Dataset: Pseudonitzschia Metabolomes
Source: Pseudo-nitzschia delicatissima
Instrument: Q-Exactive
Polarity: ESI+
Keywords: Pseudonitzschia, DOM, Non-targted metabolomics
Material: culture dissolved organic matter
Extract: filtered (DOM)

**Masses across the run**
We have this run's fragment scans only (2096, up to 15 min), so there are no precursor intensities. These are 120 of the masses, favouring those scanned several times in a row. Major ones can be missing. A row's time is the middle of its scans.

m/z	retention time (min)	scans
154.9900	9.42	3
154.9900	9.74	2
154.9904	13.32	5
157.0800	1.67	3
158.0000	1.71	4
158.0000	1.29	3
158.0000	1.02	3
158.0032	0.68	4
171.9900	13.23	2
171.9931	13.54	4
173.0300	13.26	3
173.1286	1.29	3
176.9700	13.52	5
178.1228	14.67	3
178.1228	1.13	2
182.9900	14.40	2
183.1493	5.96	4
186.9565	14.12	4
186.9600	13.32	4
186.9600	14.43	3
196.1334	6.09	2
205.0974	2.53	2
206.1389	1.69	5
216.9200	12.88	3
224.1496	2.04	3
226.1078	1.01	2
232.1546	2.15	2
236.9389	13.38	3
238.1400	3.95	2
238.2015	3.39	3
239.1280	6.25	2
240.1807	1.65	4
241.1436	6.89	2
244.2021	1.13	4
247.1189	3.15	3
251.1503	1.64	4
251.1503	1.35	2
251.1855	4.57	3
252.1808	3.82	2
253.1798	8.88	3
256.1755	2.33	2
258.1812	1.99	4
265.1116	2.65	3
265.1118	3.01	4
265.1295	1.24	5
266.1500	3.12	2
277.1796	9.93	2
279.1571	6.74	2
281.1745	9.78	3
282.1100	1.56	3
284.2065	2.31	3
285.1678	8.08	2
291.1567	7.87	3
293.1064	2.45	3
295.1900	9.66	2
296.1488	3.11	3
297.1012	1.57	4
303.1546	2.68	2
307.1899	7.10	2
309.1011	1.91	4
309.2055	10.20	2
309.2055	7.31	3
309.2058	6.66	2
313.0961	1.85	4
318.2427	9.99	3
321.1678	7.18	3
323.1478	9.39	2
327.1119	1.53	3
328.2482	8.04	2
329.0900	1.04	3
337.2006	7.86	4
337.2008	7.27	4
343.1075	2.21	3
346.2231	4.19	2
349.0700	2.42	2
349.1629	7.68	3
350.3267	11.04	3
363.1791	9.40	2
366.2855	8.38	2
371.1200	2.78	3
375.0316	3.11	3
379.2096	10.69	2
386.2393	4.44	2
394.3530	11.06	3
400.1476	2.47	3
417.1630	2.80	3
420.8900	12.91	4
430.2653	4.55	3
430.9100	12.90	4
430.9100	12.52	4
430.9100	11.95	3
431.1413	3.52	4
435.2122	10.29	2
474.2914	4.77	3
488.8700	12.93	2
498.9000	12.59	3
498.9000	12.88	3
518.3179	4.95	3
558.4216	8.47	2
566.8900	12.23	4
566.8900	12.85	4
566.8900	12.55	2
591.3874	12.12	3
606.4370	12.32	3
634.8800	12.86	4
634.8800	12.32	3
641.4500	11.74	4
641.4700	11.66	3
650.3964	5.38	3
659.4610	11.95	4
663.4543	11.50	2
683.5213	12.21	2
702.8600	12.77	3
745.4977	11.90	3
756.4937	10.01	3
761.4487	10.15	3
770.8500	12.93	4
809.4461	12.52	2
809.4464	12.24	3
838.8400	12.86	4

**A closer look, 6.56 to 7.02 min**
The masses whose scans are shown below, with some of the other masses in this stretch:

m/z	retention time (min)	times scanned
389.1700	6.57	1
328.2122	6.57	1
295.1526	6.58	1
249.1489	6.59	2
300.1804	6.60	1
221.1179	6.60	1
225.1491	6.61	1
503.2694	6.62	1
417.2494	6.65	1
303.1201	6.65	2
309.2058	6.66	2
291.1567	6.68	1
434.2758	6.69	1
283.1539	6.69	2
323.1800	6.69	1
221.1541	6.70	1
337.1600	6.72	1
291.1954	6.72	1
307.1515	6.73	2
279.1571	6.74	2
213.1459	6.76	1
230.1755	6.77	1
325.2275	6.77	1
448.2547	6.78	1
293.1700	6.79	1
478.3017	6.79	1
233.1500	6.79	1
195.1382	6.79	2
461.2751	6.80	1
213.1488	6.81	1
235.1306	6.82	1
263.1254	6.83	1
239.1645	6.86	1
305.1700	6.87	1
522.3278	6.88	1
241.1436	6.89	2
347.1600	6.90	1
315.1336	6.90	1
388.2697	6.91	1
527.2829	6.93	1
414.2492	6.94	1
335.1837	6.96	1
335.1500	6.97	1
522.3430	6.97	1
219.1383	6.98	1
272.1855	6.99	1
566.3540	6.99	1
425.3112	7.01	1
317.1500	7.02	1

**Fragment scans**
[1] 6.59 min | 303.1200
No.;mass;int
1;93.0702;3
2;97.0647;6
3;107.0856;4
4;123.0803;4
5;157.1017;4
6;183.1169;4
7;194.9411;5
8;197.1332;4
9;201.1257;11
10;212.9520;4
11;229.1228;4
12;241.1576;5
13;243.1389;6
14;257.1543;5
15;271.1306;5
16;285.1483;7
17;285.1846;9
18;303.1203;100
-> The ion is C15H20NaO5+.
Peak formulas, by exact mass:
- m/z 93.0702 C7H9+
- m/z 97.0647 C6H9O+
- m/z 107.0856 C8H11+
- m/z 123.0803 C8H11O+
- m/z 157.1017 C12H13+
- m/z 183.1169 C14H15+
- m/z 201.1257 C12H18NaO+
- m/z 229.1228 C15H17O2+
- m/z 303.1203 C15H20NaO5+ (precursor)

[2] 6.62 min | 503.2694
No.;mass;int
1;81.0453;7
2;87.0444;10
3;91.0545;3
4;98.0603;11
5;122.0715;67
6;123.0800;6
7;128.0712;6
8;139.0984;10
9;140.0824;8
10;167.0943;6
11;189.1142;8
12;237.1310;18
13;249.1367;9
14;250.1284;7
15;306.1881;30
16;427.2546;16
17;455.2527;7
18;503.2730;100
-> Fragments with one fitting formula: 128.0712 C6H10NO2+, 122.0715 C6H8N3+, 98.0603 C5H8NO+, 91.0545 C7H7+, 87.0444 C4H7O2+, 81.0453 C4H5N2+.

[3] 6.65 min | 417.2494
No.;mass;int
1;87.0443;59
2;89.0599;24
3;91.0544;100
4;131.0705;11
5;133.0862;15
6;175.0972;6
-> Ion formula probably C21H37O8+. Another ion of the same compound would help confirm this.
Peak formulas, by exact mass:
- m/z 87.0443 C4H7O2+
- m/z 89.0599 C4H9O2+
- m/z 91.0544 C7H7+
- m/z 131.0705 C6H11O3+
- m/z 133.0862 C6H13O3+
- m/z 175.0972 C8H15O4+

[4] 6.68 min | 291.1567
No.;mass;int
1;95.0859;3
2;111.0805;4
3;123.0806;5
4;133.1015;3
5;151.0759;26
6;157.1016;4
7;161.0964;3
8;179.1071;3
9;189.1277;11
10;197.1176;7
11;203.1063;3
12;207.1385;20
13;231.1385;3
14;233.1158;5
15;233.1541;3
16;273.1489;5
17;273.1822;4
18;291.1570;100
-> C15H24NaO4+; most likely C15H24O4 as [M+Na]+. No structure assigned.
Peak formulas, by exact mass:
- m/z 95.0859 C7H11+
- m/z 111.0805 C7H11O+
- m/z 123.0806 C8H11O+
- m/z 133.1015 C10H13+
- m/z 151.0759 C9H11O2+
- m/z 157.1016 C12H13+
- m/z 161.0964 C11H13O+
- m/z 179.1071 C11H15O2+
- m/z 189.1277 C13H17O+
- m/z 197.1176 C11H17O3+ (loss of C4H7NaO)
- m/z 203.1063 C13H15O2+
- m/z 207.1385 C13H19O2+ (loss of C2H5NaO2)
- m/z 231.1385 C15H19O2+
- m/z 233.1158 C12H18NaO3+ (loss of C3H6O)
- m/z 233.1541 C15H21O2+
- m/z 291.1570 C15H24NaO4+ (precursor)

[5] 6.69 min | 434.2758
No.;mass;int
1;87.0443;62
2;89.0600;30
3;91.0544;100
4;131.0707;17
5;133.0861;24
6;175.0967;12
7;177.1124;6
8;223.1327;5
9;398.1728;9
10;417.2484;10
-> Likely OCCOCCOCCOCCOCCOCCOCCOCc1ccccc1 (C21H36O8, [M+NH4]+). Class: Benzene and substituted derivatives.
Peak formulas, by exact mass:
- m/z 87.0443 C4H7O2+
- m/z 89.0600 C4H9O2+
- m/z 91.0544 C7H7+ benzyl/tropylium
- m/z 131.0707 C6H11O3+
- m/z 133.0861 C6H13O3+
- m/z 175.0967 C8H15O4+
- m/z 177.1124 C8H17O4+
- m/z 223.1327 C13H19O3+
- m/z 417.2484 C21H37O8+ (loss of NH3)
Chance of each structure for C21H36O8 [M+NH4]+:
- OCCOCCOCCOCCOCCOCCOCCOCc1ccccc1 0.74
- something else 0.26

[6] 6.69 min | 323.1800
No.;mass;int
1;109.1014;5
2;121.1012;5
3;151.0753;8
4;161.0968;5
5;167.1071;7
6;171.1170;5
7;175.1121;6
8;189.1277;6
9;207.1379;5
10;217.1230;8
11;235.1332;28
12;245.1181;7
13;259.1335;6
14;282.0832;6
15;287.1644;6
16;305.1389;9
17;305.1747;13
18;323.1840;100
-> Fragments with one fitting formula: 171.1170 C13H15+, 167.1071 C10H15O2+, 121.1012 C9H13+, 109.1014 C8H13+.

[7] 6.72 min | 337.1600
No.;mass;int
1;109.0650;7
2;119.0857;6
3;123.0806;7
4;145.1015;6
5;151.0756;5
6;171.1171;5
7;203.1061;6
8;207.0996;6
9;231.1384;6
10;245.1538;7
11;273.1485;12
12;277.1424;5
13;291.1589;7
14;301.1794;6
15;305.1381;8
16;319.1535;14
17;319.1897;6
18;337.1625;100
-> Fragments with one fitting formula: 171.1171 C13H15+, 145.1015 C11H13+, 123.0806 C8H11O+, 119.0857 C9H11+, 109.0650 C7H9O+.

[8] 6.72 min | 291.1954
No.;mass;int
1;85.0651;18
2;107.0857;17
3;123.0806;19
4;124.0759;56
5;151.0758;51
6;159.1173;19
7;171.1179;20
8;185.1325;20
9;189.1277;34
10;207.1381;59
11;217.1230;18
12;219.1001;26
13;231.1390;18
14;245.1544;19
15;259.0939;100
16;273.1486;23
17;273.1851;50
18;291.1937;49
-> Ion formula probably C18H27O3+.
Peak formulas, by exact mass:
- m/z 85.0651 C5H9O+
- m/z 107.0857 C8H11+
- m/z 123.0806 C8H11O+
- m/z 151.0758 C9H11O2+
- m/z 159.1173 C12H15+
- m/z 171.1179 C13H15+
- m/z 185.1325 C14H17+
- m/z 189.1277 C13H17O+
- m/z 207.1381 C13H19O2+ (loss of C5H8O)
- m/z 217.1230 C14H17O2+ (loss of C4H10O)
- m/z 231.1390 C15H19O2+ (loss of C3H8O)
- m/z 245.1544 C16H21O2+ (loss of C2H6O)
- m/z 273.1851 C18H25O2+ (loss of H2O)
- m/z 291.1937 C18H27O3+ (precursor)

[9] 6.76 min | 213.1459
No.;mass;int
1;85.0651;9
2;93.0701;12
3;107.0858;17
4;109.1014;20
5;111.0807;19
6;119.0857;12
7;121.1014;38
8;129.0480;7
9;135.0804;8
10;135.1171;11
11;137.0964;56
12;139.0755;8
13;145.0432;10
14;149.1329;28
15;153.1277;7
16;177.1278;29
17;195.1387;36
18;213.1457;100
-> Ion formula probably C10H22NaO3+. Another ion of the same compound would help confirm this.

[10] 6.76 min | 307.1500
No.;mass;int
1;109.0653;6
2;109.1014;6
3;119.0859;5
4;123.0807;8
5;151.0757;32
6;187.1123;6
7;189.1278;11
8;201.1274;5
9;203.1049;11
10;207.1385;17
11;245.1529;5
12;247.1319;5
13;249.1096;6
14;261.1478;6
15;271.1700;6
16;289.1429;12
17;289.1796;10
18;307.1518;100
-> Ion formula probably C15H24NaO5+.
Peak formulas, by exact mass:
- m/z 109.0653 C7H9O+
- m/z 109.1014 C8H13+
- m/z 119.0859 C9H11+
- m/z 123.0807 C8H11O+
- m/z 151.0757 C9H11O2+
- m/z 187.1123 C13H15O+
- m/z 189.1278 C13H17O+
- m/z 201.1274 C14H17O+
- m/z 203.1049 C11H16NaO2+
- m/z 207.1385 C13H19O2+
- m/z 249.1096 C12H18NaO4+ (loss of C3H6O)
- m/z 307.1518 C15H24NaO5+ (precursor)

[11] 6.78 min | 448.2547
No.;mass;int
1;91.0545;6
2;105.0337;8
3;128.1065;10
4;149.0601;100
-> C21H38NO9+; most likely C21H34O9 as [M+NH4]+. No structure assigned. A better scan would help confirm this.
Peak formulas, by exact mass:
- m/z 91.0545 C7H7+
- m/z 105.0337 C7H5O+
- m/z 149.0601 C9H9O2+
Chance of each structure for C21H34O9 [M+NH4]+:
- O=C(O)COCCOCCOCCOCCOCCOCCOCc1ccccc1 0.18
- O=C(COCCOCCOCCOCCOCCOCCO)OCc1ccccc1 (in silico) 0.06
- something else 0.76

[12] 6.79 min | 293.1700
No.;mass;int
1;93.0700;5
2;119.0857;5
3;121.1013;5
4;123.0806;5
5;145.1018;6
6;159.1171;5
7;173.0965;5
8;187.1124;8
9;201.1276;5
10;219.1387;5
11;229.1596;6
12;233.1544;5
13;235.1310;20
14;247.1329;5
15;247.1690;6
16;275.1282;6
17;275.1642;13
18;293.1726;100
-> Fragments with one fitting formula: 159.1171 C12H15+, 145.1018 C11H13+, 123.0806 C8H11O+, 121.1013 C9H13+, 119.0857 C9H11+, 93.0700 C7H9+.

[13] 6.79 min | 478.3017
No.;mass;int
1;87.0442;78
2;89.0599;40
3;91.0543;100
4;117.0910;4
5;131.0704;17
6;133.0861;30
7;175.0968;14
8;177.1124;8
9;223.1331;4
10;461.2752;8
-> [M+NH4]+ of C23H40O9; best candidate, uncertain: OCCOCCOCCOCCOCCOCCOCCOCCOCc1ccccc1. Class: Benzene and substituted derivatives.
Peak formulas, by exact mass:
- m/z 87.0442 C4H7O2+
- m/z 89.0599 C4H9O2+
- m/z 91.0543 C7H7+
- m/z 117.0910 C6H13O2+
- m/z 131.0704 C6H11O3+
- m/z 133.0861 C6H13O3+
- m/z 175.0968 C8H15O4+
- m/z 177.1124 C8H17O4+
- m/z 223.1331 C13H19O3+
- m/z 461.2752 C23H41O9+ (loss of NH3)
Chance of each structure for C23H40O9 [M+NH4]+:
- OCCOCCOCCOCCOCCOCCOCCOCCOCc1ccccc1 0.63
- OCCOCCOCCOCCOCCOCCOCCOCC(O)Cc1ccccc1 0.03
- something else 0.34

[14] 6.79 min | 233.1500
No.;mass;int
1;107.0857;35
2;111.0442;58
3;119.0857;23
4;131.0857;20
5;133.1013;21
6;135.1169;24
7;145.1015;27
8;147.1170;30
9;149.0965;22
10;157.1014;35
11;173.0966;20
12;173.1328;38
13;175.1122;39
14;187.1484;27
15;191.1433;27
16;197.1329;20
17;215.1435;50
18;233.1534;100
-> Fragments with one fitting formula: 135.1169 C10H15+, 111.0442 C6H7O2+, 107.0857 C8H11+.

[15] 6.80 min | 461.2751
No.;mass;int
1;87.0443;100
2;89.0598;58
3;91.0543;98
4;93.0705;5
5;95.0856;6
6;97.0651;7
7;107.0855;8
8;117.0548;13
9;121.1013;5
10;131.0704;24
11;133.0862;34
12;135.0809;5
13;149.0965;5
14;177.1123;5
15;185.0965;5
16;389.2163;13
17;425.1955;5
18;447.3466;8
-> Appears at about the same time as scan 13, and together they fit one molecule, C23H40O9, as [M+NH4]+ there and [M+H]+ here. The ion is then C23H41O9+.
Peak formulas, by exact mass:
- m/z 87.0443 C4H7O2+
- m/z 89.0598 C4H9O2+
- m/z 91.0543 C7H7+
- m/z 93.0705 C7H9+
- m/z 95.0856 C7H11+
- m/z 97.0651 C6H9O+
- m/z 107.0855 C8H11+
- m/z 117.0548 C5H9O3+
- m/z 121.1013 C9H13+
- m/z 131.0704 C6H11O3+
- m/z 133.0862 C6H13O3+
- m/z 135.0809 C9H11O+
- m/z 149.0965 C10H13O+
- m/z 177.1123 C8H17O4+
- m/z 185.0965 C13H13O+
- m/z 389.2163 C19H33O8+ (loss of C4H8O)
Chance of each structure for C23H40O9 [M+H]+:
- OCCOCCOCCOCCOCCOCCOCCOCCOCc1ccccc1 0.45
- OCCOCCOCCOCCOCCOCCOCCOCC(O)Cc1ccccc1 0.04
- something else 0.51

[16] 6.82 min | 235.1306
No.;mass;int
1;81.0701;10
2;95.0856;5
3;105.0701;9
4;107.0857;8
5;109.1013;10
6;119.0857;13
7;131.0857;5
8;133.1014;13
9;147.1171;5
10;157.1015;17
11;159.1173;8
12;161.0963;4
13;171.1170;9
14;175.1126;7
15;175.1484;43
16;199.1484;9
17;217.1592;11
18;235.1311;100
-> Ion formula probably C12H20NaO3+.
Peak formulas, by exact mass:
- m/z 81.0701 C6H9+
- m/z 95.0856 C7H11+
- m/z 105.0701 C8H9+
- m/z 107.0857 C8H11+
- m/z 109.1013 C8H13+
- m/z 119.0857 C9H11+
- m/z 131.0857 C10H11+
- m/z 133.1014 C10H13+
- m/z 147.1171 C11H15+
- m/z 157.1015 C12H13+
- m/z 159.1173 C12H15+
- m/z 161.0963 C11H13O+
- m/z 175.1126 C12H15O+
- m/z 235.1311 C12H20NaO3+ (precursor)

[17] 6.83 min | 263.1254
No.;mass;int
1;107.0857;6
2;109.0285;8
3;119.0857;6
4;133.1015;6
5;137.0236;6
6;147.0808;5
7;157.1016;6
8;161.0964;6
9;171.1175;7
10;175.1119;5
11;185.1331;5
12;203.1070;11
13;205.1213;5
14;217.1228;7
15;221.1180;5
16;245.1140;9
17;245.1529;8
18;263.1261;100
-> The ion is C13H20NaO4+. Another ion of the same compound would help confirm this.
Peak formulas, by exact mass:
- m/z 107.0857 C8H11+
- m/z 109.0285 C6H5O2+
- m/z 119.0857 C9H11+
- m/z 133.1015 C10H13+
- m/z 137.0236 C7H5O3+
- m/z 147.0808 C10H11O+
- m/z 157.1016 C12H13+
- m/z 161.0964 C11H13O+
- m/z 171.1175 C13H15+
- m/z 175.1119 C12H15O+
- m/z 203.1070 C13H15O2+
- m/z 221.1180 C13H17O3+
- m/z 263.1261 C13H20NaO4+ (precursor)

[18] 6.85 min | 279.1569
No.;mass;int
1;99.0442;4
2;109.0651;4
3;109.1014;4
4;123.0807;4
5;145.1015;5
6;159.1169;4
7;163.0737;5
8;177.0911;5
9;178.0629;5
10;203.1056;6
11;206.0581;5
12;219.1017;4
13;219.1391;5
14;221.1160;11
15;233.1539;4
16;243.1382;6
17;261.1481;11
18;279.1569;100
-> Ion formula probably C14H24NaO4+. A better scan would help confirm this.
Peak formulas, by exact mass:
- m/z 99.0442 C5H7O2+
- m/z 109.0651 C7H9O+
- m/z 109.1014 C8H13+
- m/z 123.0807 C8H11O+
- m/z 145.1015 C11H13+
- m/z 159.1169 C12H15+
- m/z 163.0737 C8H12NaO2+
- m/z 177.0911 C11H13O2+
- m/z 219.1391 C14H19O2+
- m/z 221.1160 C11H18NaO3+ (loss of C3H6O)
- m/z 279.1569 C14H24NaO4+ (precursor)

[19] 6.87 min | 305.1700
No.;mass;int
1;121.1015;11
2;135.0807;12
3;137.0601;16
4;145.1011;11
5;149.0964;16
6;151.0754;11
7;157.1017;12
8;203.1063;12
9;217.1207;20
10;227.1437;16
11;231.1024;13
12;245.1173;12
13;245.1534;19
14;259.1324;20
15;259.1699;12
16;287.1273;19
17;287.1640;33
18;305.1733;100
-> Reads as calcium adduct ion (CaC13H31NO2S+).

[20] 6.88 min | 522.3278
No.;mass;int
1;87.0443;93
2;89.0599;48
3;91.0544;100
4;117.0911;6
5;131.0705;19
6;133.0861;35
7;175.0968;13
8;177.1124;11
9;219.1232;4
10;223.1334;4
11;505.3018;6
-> Likely OCCOCCOCCOCCOCCOCCOCCOCCOCCOCc1ccccc1 (C25H44O10, [M+NH4]+). Class: Benzene and substituted derivatives.
Peak formulas, by exact mass:
- m/z 87.0443 C4H7O2+
- m/z 89.0599 C4H9O2+
- m/z 91.0544 C7H7+ benzyl/tropylium
- m/z 117.0911 C6H13O2+
- m/z 131.0705 C6H11O3+
- m/z 133.0861 C6H13O3+
- m/z 175.0968 C8H15O4+
- m/z 177.1124 C8H17O4+
- m/z 219.1232 C10H19O5+
- m/z 223.1334 C13H19O3+
- m/z 505.3018 C25H45O10+ (loss of NH3)
Chance of each structure for C25H44O10 [M+NH4]+:
- OCCOCCOCCOCCOCCOCCOCCOCCOCCOCc1ccccc1 0.74
- something else 0.26

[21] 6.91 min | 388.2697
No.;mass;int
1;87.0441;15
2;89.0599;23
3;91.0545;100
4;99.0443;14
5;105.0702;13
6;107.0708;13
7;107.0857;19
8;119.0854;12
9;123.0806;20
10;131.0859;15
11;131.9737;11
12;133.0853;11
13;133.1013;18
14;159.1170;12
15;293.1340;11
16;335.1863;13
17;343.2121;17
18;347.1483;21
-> Mass differences fit C2H7N to 343.2121. Fragments with one fitting formula: 159.1170 C12H15+, 133.1013 C10H13+, 131.0859 C10H11+, 123.0806 C8H11O+, 119.0854 C9H11+, 107.0857 C8H11+, 107.0708 C4H11O3+, 105.0702 C8H9+, 99.0443 C5H7O2+, 91.0545 C7H7+, 89.0599 C4H9O2+, 87.0441 C4H7O2+. Possible markers: 91.0545 (benzyl or tropylium), 89.0599 (polyethylene glycol unit). Ranked ion formulas (unconfirmed): C20H38NO6+ 0.42.

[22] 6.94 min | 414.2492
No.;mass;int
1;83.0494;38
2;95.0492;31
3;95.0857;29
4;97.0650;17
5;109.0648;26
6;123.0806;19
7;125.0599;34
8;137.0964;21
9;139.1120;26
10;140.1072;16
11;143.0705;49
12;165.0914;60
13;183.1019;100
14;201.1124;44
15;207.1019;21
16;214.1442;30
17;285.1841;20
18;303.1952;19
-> C21H36NO7+; most likely C21H35NO7 as [M+H]+. No structure assigned.
Peak formulas, by exact mass:
- m/z 83.0494 C5H7O+
- m/z 95.0492 C6H7O+
- m/z 95.0857 C7H11+
- m/z 97.0650 C6H9O+
- m/z 109.0648 C7H9O+
- m/z 123.0806 C8H11O+
- m/z 125.0599 C7H9O2+
- m/z 137.0964 C9H13O+
- m/z 139.1120 C9H15O+
- m/z 140.1072 C8H14NO+
- m/z 143.0705 C7H11O3+
- m/z 165.0914 C10H13O2+
- m/z 183.1019 C10H15O3+
- m/z 201.1124 C10H17O4+
- m/z 207.1019 C12H15O3+
- m/z 214.1442 C11H20NO3+
- m/z 285.1841 C19H25O2+
- m/z 303.1952 C19H27O3+

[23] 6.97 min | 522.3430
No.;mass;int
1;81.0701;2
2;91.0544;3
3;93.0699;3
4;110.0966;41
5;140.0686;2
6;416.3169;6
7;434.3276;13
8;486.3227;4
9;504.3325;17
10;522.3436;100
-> The ion is C29H48NO7+.
Peak formulas, by exact mass:
- m/z 81.0701 C6H9+
- m/z 91.0544 C7H7+
- m/z 93.0699 C7H9+
- m/z 110.0966 C7H12N+
- m/z 416.3169 C26H42NO3+
- m/z 434.3276 C26H44NO4+ (loss of C3H4O3)
- m/z 486.3227 C29H44NO5+ (loss of 2 H2O)
- m/z 504.3325 C29H46NO6+ (loss of H2O)
- m/z 522.3436 C29H48NO7+ (precursor)

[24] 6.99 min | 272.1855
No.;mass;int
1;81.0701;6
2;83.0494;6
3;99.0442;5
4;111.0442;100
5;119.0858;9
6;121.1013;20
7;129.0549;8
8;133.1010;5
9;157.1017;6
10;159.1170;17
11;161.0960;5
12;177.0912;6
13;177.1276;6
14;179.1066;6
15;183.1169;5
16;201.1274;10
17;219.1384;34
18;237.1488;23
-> The ion is C14H26NO4+.
Peak formulas, by exact mass:
- m/z 81.0701 C6H9+
- m/z 83.0494 C5H7O+
- m/z 99.0442 C5H7O2+
- m/z 111.0442 C6H7O2+
- m/z 119.0858 C9H11+
- m/z 121.1013 C9H13+
- m/z 129.0549 C6H9O3+
- m/z 133.1010 C10H13+
- m/z 157.1017 C12H13+
- m/z 159.1170 C12H15+
- m/z 161.0960 C11H13O+
- m/z 177.0912 C11H13O2+
- m/z 177.1276 C12H17O+
- m/z 179.1066 C11H15O2+
- m/z 183.1169 C14H15+
- m/z 201.1274 C14H17O+
- m/z 219.1384 C14H19O2+ (loss of 2 H2O + NH3)
- m/z 237.1488 C14H21O3+ (loss of H2O + NH3)

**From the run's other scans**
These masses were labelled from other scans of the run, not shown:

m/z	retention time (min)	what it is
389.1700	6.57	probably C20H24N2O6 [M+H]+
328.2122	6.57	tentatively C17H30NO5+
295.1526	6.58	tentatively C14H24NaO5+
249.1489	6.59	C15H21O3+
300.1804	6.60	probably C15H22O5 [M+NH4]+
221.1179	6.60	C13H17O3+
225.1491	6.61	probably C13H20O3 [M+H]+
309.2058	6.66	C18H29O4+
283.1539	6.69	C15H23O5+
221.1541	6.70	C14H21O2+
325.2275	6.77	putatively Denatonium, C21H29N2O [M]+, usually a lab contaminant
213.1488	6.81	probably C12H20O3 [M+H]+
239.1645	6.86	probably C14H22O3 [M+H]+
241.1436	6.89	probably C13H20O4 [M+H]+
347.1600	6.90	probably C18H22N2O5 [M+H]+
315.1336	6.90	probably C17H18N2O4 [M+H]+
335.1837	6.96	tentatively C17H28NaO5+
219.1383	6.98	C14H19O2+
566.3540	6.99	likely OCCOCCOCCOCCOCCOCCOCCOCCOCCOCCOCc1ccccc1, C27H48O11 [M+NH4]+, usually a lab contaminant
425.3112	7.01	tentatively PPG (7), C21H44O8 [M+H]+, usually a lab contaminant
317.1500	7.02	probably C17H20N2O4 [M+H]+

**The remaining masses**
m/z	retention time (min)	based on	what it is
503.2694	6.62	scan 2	unassigned
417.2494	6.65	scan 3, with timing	probably [M+H]+ of the molecule that gives 434.2758 (likely OCCOCCOCCOCCOCCOCCOCCOCc1ccccc1), usually a lab contaminant
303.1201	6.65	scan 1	C15H20NaO5+
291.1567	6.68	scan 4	probably C15H24O4 [M+Na]+
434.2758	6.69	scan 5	likely OCCOCCOCCOCCOCCOCCOCCOCc1ccccc1, C21H36O8 [M+NH4]+, usually a lab contaminant
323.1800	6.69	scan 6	unassigned
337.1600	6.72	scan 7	unassigned
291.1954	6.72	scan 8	tentatively C18H27O3+
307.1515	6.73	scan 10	tentatively C15H24NaO5+
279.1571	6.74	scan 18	tentatively C14H24NaO4+
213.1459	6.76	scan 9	tentatively C10H22NaO3+
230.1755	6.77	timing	probably [M+NH4]+ of the molecule that gives 213.1488 (C12H20O3)
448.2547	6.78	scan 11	probably C21H34O9 [M+NH4]+
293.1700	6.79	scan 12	unassigned
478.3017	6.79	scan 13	tentatively OCCOCCOCCOCCOCCOCCOCCOCCOCc1ccccc1, C23H40O9 [M+NH4]+, usually a lab contaminant
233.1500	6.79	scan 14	unassigned
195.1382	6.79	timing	probably [M+H-H2O]+ of the molecule that gives 213.1488 (C12H20O3)
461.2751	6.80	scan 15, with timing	probably [M+H]+ of the molecule that gives 478.3017 (tentatively OCCOCCOCCOCCOCCOCCOCCOCCOCc1ccccc1), usually a lab contaminant
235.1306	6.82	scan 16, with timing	probably [M+Na]+ of the molecule that gives 213.1488 (C12H20O3)
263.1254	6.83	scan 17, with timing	probably [M+Na]+ of the molecule that gives 241.1436 (C13H20O4)
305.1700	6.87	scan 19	probably a calcium adduct ion
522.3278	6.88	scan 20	likely OCCOCCOCCOCCOCCOCCOCCOCCOCCOCc1ccccc1, C25H44O10 [M+NH4]+, usually a lab contaminant
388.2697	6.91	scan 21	unassigned
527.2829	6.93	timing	probably [M+Na]+ of the molecule that gives 522.3278 (likely OCCOCCOCCOCCOCCOCCOCCOCCOCCOCc1ccccc1), usually a lab contaminant
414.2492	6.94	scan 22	probably C21H35NO7 [M+H]+
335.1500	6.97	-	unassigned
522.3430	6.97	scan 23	C29H48NO7+
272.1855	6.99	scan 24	C14H26NO4+

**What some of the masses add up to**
- At 6.69 min, 2 masses probably come from one molecule, likely OCCOCCOCCOCCOCCOCCOCCOCc1ccccc1 (C21H36O8), usually a lab contaminant: 434.2758 [M+NH4]+ and 417.2494 [M+H]+.
- At 6.79 min, 2 masses probably come from one molecule, tentatively OCCOCCOCCOCCOCCOCCOCCOCCOCc1ccccc1 (C23H40O9), usually a lab contaminant: 478.3017 [M+NH4]+ and 461.2751 [M+H]+.
- At 6.81 min, 4 masses probably come from one molecule, C12H20O3: 213.1488 [M+H]+, 235.1306 [M+Na]+, 230.1755 [M+NH4]+ and 195.1382 [M+H-H2O]+.
- At 6.88 min, 2 masses probably come from one molecule, likely OCCOCCOCCOCCOCCOCCOCCOCCOCCOCc1ccccc1 (C25H44O10), usually a lab contaminant: 522.3278 [M+NH4]+ and 527.2829 [M+Na]+.
- At 6.89 min, 2 masses probably come from one molecule, C13H20O4: 241.1436 [M+H]+ and 263.1254 [M+Na]+.